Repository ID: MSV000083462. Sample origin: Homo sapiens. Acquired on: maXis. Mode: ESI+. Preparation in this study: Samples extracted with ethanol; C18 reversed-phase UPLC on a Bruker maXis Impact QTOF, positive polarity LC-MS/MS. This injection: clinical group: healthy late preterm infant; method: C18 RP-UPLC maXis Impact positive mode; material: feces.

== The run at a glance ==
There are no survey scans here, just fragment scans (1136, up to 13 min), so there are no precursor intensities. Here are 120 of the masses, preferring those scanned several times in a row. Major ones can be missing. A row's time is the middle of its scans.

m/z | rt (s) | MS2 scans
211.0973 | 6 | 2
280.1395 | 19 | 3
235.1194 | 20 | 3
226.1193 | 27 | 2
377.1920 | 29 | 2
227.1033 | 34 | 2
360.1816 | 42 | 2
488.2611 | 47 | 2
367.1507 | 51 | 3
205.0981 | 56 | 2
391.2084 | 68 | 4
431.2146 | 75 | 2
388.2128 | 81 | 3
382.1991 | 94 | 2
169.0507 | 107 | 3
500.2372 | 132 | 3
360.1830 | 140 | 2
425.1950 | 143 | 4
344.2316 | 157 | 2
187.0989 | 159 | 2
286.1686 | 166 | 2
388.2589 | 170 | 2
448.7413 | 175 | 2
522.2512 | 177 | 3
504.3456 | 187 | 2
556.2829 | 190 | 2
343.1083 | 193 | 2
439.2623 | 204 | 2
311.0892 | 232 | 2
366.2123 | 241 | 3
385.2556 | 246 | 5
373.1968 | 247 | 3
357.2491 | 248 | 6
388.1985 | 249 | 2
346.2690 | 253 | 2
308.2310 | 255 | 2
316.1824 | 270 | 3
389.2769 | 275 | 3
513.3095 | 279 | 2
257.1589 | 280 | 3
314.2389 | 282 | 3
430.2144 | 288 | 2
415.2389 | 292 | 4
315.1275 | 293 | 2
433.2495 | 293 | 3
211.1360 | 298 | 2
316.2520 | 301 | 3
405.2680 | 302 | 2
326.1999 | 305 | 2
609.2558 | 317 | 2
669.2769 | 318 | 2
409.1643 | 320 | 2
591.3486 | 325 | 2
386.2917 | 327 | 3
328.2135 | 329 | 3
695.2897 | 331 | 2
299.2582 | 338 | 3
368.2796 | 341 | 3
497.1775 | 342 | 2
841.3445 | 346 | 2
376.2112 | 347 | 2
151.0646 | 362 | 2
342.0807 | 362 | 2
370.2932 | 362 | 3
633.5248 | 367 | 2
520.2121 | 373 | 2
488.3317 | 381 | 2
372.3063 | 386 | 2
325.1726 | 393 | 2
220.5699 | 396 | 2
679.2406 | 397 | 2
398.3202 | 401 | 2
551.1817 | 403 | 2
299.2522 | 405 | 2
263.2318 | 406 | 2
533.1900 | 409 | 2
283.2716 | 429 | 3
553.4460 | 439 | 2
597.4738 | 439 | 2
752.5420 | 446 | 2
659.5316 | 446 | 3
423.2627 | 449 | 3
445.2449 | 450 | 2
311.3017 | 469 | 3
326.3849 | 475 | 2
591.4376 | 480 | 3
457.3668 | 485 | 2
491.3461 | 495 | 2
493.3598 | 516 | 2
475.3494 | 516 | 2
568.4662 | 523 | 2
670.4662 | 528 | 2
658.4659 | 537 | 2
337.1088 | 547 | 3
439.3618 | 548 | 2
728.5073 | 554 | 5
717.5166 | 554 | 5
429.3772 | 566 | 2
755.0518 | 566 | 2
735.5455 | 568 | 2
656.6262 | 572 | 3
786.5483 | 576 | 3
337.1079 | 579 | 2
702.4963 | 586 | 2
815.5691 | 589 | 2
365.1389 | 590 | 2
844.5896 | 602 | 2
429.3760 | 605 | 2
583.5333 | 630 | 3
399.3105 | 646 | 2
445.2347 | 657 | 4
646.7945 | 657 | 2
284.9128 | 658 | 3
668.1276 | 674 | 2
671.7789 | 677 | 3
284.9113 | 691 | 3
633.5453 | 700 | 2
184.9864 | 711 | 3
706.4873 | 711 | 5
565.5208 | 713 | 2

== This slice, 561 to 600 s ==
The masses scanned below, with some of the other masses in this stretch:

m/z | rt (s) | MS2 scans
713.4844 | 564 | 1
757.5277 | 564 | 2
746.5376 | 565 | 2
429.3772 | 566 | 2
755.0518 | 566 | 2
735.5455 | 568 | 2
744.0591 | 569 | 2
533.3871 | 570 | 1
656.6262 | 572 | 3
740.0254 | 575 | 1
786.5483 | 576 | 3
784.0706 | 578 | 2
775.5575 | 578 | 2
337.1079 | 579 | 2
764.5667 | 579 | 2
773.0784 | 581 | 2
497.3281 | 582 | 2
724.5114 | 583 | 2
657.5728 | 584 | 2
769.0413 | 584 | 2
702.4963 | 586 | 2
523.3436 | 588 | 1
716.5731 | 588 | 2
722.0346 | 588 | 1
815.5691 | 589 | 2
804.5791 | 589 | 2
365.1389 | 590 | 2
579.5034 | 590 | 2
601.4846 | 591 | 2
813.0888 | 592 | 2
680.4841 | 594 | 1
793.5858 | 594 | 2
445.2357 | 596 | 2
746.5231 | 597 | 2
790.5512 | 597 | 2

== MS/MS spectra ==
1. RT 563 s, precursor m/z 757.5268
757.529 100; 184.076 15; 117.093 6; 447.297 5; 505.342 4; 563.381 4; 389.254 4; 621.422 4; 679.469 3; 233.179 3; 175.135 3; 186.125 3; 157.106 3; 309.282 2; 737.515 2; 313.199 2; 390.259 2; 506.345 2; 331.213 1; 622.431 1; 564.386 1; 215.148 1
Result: Best ion formula, uncertain: C42H75N2NaO6P+. Another ion of the same compound would help confirm this.
Peak assignments:
- m/z 117.093 C6H13O2+
- m/z 186.125 C11H17NNa+
- m/z 757.529 C42H75N2NaO6P+ precursor

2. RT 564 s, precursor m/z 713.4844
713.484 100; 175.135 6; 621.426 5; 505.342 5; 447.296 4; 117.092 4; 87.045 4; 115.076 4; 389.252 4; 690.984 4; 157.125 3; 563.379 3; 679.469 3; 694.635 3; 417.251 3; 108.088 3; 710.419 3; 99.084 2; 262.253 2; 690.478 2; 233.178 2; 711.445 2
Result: Fragments with one fitting formula: 157.125 C9H17O2+, 87.045 C4H7O2+. No formula scored well. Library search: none.

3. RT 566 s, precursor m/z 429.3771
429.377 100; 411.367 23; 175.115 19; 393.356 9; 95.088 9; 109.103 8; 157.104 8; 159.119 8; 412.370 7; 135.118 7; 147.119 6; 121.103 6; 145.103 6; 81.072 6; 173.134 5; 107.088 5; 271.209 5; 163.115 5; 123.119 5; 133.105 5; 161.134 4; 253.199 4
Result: Tentatively CCC(CCC(C)C1CCC2C3C(=O)C=C4CC(O)CCC4(C)C3CCC12C)C(C)C or a related isomer (C29H48O2, [M+H]+). Class: Steroids and steroid derivatives.
Peak assignments:
- m/z 81.072 C6H9+
- m/z 95.088 C7H11+
- m/z 107.088 C8H11+
- m/z 109.103 C8H13+
- m/z 121.103 C9H13+
- m/z 123.119 C9H15+
- m/z 135.118 C10H15+
- m/z 145.103 C11H13+
- m/z 147.119 C11H15+
- m/z 157.104 C12H13+
- m/z 159.119 C12H15+
- m/z 161.134 C12H17+
- m/z 163.115 C11H15O+
- m/z 173.134 C13H17+
- m/z 175.115 C12H15O+
- m/z 271.209 C19H27O+ (C10H22O lost)
- m/z 393.356 C29H45+ (2 H2O lost)
- m/z 411.367 C29H47O+ (H2O lost)
- m/z 429.377 C29H49O2+ precursor
Candidates for C29H48O2 [M+H]+, with the chance of each:
- CCC(CCC(C)C1CCC2C3C(=O)C=C4CC(O)CCC4(C)C3CCC12C)C(C)C 24%
- 6alpha-hydroxystigmast-4-en-3-one, CCC(CCC(C)C1CCC2C3CC(O)C4=CC(=O)CCC4(C)C3CCC12C)C(C)C 10%
- CCC(CCC(C)C1CCC2C3C(C=O)=C4CC(O)CCC4(C)C3CCC12C)C(C)C 5%
- none of these 61%

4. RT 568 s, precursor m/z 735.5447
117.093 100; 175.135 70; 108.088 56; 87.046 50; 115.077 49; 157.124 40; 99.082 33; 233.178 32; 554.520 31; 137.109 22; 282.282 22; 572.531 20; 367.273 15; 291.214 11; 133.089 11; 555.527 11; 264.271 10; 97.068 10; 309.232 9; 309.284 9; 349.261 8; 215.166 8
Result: Best ion formula, uncertain: C42H76N2O6P+. This scan alone may not settle the call.
Peak assignments:
- m/z 87.046 C4H7O2+
- m/z 99.082 C6H11O+
- m/z 115.077 C6H11O2+
- m/z 117.093 C6H13O2+
- m/z 157.124 C9H17O2+
- m/z 175.135 C9H19O3+
- m/z 215.166 C12H23O3+
- m/z 264.271 C18H34N+
- m/z 282.282 C18H36NO+
- m/z 309.284 C20H37O2+

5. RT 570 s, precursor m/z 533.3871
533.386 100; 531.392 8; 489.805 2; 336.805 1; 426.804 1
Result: Best ion formula, uncertain: C30H54NaO6+. Another ion of the same compound would help confirm this.

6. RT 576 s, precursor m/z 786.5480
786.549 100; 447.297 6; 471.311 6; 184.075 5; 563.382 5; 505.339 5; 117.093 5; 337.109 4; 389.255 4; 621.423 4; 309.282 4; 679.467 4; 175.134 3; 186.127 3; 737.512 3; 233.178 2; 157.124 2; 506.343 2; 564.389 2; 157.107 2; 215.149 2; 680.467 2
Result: Best ion formula, uncertain: C44H78NNaO7P+. Another ion of the same compound would help confirm this.

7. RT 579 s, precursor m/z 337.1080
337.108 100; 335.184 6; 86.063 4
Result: Best ion formula, uncertain: C18H18NaO5+. This scan alone may not settle the call.

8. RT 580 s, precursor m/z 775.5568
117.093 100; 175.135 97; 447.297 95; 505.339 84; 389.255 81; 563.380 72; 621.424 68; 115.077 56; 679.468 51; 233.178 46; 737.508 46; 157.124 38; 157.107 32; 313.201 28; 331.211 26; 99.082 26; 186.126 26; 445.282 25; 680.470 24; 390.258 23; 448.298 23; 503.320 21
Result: No formula scored well. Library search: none.

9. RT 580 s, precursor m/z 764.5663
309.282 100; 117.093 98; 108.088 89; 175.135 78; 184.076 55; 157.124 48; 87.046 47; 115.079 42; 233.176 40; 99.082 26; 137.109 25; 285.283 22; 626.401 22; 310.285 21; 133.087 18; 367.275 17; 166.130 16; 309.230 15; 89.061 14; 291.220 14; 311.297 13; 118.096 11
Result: Level 3: PC O-36:6 | C44H78NO7P | [M+H]+.
Peak assignments:
- m/z 87.046 C4H7O2+
- m/z 99.082 C6H11O+
- m/z 117.093 C6H13O2+
- m/z 157.124 C9H17O2+
- m/z 175.135 C9H19O3+
- m/z 233.176 C12H25O4+
- m/z 285.283 C18H37O2+
- m/z 309.282 C20H37O2+
- m/z 311.297 C20H39O2+

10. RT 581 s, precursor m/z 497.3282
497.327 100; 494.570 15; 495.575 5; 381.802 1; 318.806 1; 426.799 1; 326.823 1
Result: Ion formula C29H46NaO5+; adduct and structure open. Another ion of the same compound would help confirm this.

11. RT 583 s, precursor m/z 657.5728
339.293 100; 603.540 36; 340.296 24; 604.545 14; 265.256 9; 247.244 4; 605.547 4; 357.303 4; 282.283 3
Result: Best ion formula, uncertain: C39H77O7+.
Peak assignments:
- m/z 247.244 C18H31+
- m/z 265.256 C18H33O+
- m/z 339.293 C21H39O3+
- m/z 603.540 C39H71O4+ (3 H2O lost)

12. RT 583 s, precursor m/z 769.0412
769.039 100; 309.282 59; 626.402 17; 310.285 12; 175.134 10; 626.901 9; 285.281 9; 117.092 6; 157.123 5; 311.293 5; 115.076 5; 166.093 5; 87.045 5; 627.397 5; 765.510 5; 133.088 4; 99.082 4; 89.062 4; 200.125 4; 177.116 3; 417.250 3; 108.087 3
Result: Fragments with one fitting formula: 89.062 C4H9O2+, 87.045 C4H7O2+. No formula scored well. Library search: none.

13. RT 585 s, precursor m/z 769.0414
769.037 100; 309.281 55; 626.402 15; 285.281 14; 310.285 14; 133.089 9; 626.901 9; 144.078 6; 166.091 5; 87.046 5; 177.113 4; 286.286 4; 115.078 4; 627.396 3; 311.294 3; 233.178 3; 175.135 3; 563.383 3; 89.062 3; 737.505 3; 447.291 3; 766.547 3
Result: Fragments with one fitting formula: 89.062 C4H9O2+, 87.046 C4H7O2+. No formula scored well. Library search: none.

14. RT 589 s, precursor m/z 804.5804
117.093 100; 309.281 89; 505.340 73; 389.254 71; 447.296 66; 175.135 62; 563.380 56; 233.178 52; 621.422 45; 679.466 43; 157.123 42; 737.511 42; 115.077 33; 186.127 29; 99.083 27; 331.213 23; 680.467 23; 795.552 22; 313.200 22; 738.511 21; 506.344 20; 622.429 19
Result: No formula scored well. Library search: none.

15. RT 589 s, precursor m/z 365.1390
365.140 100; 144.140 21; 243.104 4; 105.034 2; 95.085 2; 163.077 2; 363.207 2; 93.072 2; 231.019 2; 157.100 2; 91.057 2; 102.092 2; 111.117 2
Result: Best ion formula, uncertain: C20H22NaO5+. This scan alone may not settle the call.

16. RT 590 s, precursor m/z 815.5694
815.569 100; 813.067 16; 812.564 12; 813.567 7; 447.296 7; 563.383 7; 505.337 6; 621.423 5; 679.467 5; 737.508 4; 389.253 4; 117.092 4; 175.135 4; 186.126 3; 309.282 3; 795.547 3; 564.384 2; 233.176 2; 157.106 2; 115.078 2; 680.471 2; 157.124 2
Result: Best ion formula, uncertain: C46H81NaO8P+. Another ion of the same compound would help confirm this.

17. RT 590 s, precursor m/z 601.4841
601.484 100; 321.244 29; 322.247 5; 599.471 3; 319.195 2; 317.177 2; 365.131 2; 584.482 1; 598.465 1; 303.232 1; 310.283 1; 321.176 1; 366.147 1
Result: Likely formula C36H66O5 ([M+Na]+, ion C36H66NaO5+).
Candidates for C36H66O5 [M+Na]+, with the chance of each:
- CCCCCCC(O)CC=CCCCCCCCC(=O)OC(=O)CCCCCCCC=CCC(O)CCCCCC 7%
- 12-[(12R)-12-hydroxyoctadec-9-enoyl]oxyoctadec-2-enoic acid, CCCCCCC(O)CC=CCCCCCCCC(=O)OC(CCCCCC)CCCCCCCCC=CC(=O)O 6%
- none of these 87%

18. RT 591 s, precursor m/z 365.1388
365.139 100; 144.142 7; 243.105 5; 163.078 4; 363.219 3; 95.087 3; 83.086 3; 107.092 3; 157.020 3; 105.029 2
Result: Best ion formula, uncertain: C20H22NaO5+. This scan alone may not settle the call.

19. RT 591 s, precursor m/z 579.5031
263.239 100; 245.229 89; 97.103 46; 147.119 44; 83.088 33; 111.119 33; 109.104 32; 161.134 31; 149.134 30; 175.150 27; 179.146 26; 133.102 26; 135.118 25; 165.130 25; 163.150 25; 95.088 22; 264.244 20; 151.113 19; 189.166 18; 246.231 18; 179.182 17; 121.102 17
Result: Appears at about the same time as scan 17, and the two masses fit one molecule, C36H66O5, as [M+Na]+ there and [M+H]+ here. So this ion is probably C36H67O5+.
Peak assignments:
- m/z 83.088 C6H11+
- m/z 95.088 C7H11+
- m/z 97.103 C7H13+
- m/z 109.104 C8H13+
- m/z 111.119 C8H15+
- m/z 121.102 C9H13+
- m/z 133.102 C10H13+
- m/z 135.118 C10H15+
- m/z 147.119 C11H15+
- m/z 149.134 C11H17+
- m/z 151.113 C10H15O+
- m/z 161.134 C12H17+
- m/z 163.150 C12H19+
- m/z 165.130 C11H17O+
- m/z 175.150 C13H19+
- m/z 179.146 C12H19O+
- m/z 179.182 C13H23+
- m/z 189.166 C14H21+
- m/z 245.229 C18H29+
- m/z 263.239 C18H31O+
Candidates for C36H66O5 [M+H]+, with the chance of each:
- CCCCCCC(O)CC=CCCCCCCCC(=O)OC(CC=CCCCCCCCC(=O)O)CCCCCC 16%
- CCCCCCC(O)CC=CCCCCCCCC(=O)OC(=O)CCCCCCCC=CCC(O)CCCCCC 7%
- CCCCCCC(CC=CCCCCCCCC(=O)O)OC(CC=CCCCCCCCC(=O)O)CCCCCC 5%
- 10-[(Z)-10-hydroxyoctadec-12-enoyl]oxyoctadec-12-enoic acid, CCCCCC=CCC(O)CCCCCCCCC(=O)OC(CC=CCCCCC)CCCCCCCCC(=O)O 3%
- none of these 69%

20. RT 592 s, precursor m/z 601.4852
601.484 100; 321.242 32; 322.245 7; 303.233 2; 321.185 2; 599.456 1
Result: Likely formula C36H66O5 ([M+Na]+, ion C36H66NaO5+).
Candidates for C36H66O5 [M+Na]+, with the chance of each:
- CCCCCCC(O)CC=CCCCCCCCC(=O)OC(=O)CCCCCCCC=CCC(O)CCCCCC 7%
- 12-[(12R)-12-hydroxyoctadec-9-enoyl]oxyoctadec-2-enoic acid, CCCCCCC(O)CC=CCCCCCCCC(=O)OC(CCCCCC)CCCCCCCCC=CC(=O)O 6%
- none of these 87%

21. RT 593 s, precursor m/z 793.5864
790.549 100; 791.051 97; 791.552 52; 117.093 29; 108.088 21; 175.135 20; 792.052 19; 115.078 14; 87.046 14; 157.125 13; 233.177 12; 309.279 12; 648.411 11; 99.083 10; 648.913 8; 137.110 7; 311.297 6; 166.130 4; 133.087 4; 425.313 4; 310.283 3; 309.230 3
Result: Fragments with one fitting formula: 137.110 C8H13N2+, 87.046 C4H7O2+. No formula scored well. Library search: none.

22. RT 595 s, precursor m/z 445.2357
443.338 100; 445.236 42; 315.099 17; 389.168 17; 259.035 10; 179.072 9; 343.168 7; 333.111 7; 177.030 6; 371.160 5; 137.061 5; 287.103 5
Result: Best ion formula, uncertain: C20H39NaO7P+. Much of the strong signal is not assigned to this ion.

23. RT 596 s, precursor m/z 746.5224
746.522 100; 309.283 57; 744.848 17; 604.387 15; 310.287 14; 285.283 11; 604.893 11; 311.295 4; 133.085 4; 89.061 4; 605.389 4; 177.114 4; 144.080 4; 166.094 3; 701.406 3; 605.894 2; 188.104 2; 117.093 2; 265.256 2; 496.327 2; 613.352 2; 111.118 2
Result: Tentatively the lipid PE O-36:5 (C41H74NO7P, [M+Na]+). Another ion of the same compound would help confirm this.
Peak assignments:
- m/z 188.104 C10H15NNaO+
- m/z 285.283 C18H37O2+
- m/z 309.283 C20H37O2+
- m/z 311.295 C20H39O2+
- m/z 746.522 C41H74NNaO7P+ precursor

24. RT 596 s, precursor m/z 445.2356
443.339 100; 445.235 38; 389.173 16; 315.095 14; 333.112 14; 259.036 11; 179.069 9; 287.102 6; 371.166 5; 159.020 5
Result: Best ion formula, uncertain: C20H39NaO7P+.

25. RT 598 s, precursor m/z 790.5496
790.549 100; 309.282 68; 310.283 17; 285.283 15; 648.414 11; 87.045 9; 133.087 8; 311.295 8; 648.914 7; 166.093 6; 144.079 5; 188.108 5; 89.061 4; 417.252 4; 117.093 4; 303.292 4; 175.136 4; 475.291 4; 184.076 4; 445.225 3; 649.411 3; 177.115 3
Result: Fragments with one fitting formula: 89.061 C4H9O2+, 87.045 C4H7O2+. No formula scored well. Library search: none.

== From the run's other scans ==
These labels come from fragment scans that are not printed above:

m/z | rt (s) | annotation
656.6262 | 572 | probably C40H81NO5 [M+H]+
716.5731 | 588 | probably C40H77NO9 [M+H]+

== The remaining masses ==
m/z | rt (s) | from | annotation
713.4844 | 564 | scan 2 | unlabelled
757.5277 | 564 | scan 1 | tentatively C42H75N2NaO6P+
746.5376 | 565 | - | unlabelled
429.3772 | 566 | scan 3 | tentatively CCC(CCC(C)C1CCC2C3C(=O)C=C4CC(O)CCC4(C)C3CCC12C)C(C)C or an isomer, C29H48O2 [M+H]+
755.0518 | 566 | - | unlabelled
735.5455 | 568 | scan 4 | tentatively C42H76N2O6P+
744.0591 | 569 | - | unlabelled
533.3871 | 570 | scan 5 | tentatively C30H54NaO6+
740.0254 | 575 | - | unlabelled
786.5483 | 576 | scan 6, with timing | probably [M+Na]+ of the molecule that gives 764.5667 (PC O-36:6)
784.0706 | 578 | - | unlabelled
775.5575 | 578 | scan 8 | unlabelled
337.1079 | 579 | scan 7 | tentatively C18H18NaO5+
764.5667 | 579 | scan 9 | PC O-36:6, C44H78NO7P [M+H]+
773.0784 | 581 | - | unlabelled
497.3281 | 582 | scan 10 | probably C29H46NaO5+
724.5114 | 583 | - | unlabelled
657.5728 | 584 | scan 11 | tentatively C39H77O7+
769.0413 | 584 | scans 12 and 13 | unlabelled
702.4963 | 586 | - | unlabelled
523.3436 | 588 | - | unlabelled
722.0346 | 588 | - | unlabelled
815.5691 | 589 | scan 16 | tentatively C46H81NaO8P+
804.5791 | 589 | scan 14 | unlabelled
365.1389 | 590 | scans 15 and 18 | tentatively C20H22NaO5+
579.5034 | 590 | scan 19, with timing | probably [M+H]+ of the molecule that gives 601.4846 (C36H66O5)
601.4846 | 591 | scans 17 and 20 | probably C36H66O5 [M+Na]+
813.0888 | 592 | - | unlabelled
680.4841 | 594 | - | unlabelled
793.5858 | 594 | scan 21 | unlabelled
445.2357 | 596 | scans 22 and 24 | tentatively C20H39NaO7P+ (the spectrum may be mixed)
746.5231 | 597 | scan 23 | tentatively PE O-36:5, C41H74NO7P [M+Na]+
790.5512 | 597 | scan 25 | unlabelled

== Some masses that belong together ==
- At 579 s, 2 masses probably come from one molecule, PC O-36:6 (C44H78NO7P): 764.5667 [M+H]+ and 786.5483 [M+Na]+.
- At 591 s, 2 masses probably come from one molecule, C36H66O5: 601.4846 [M+Na]+ and 579.5034 [M+H]+.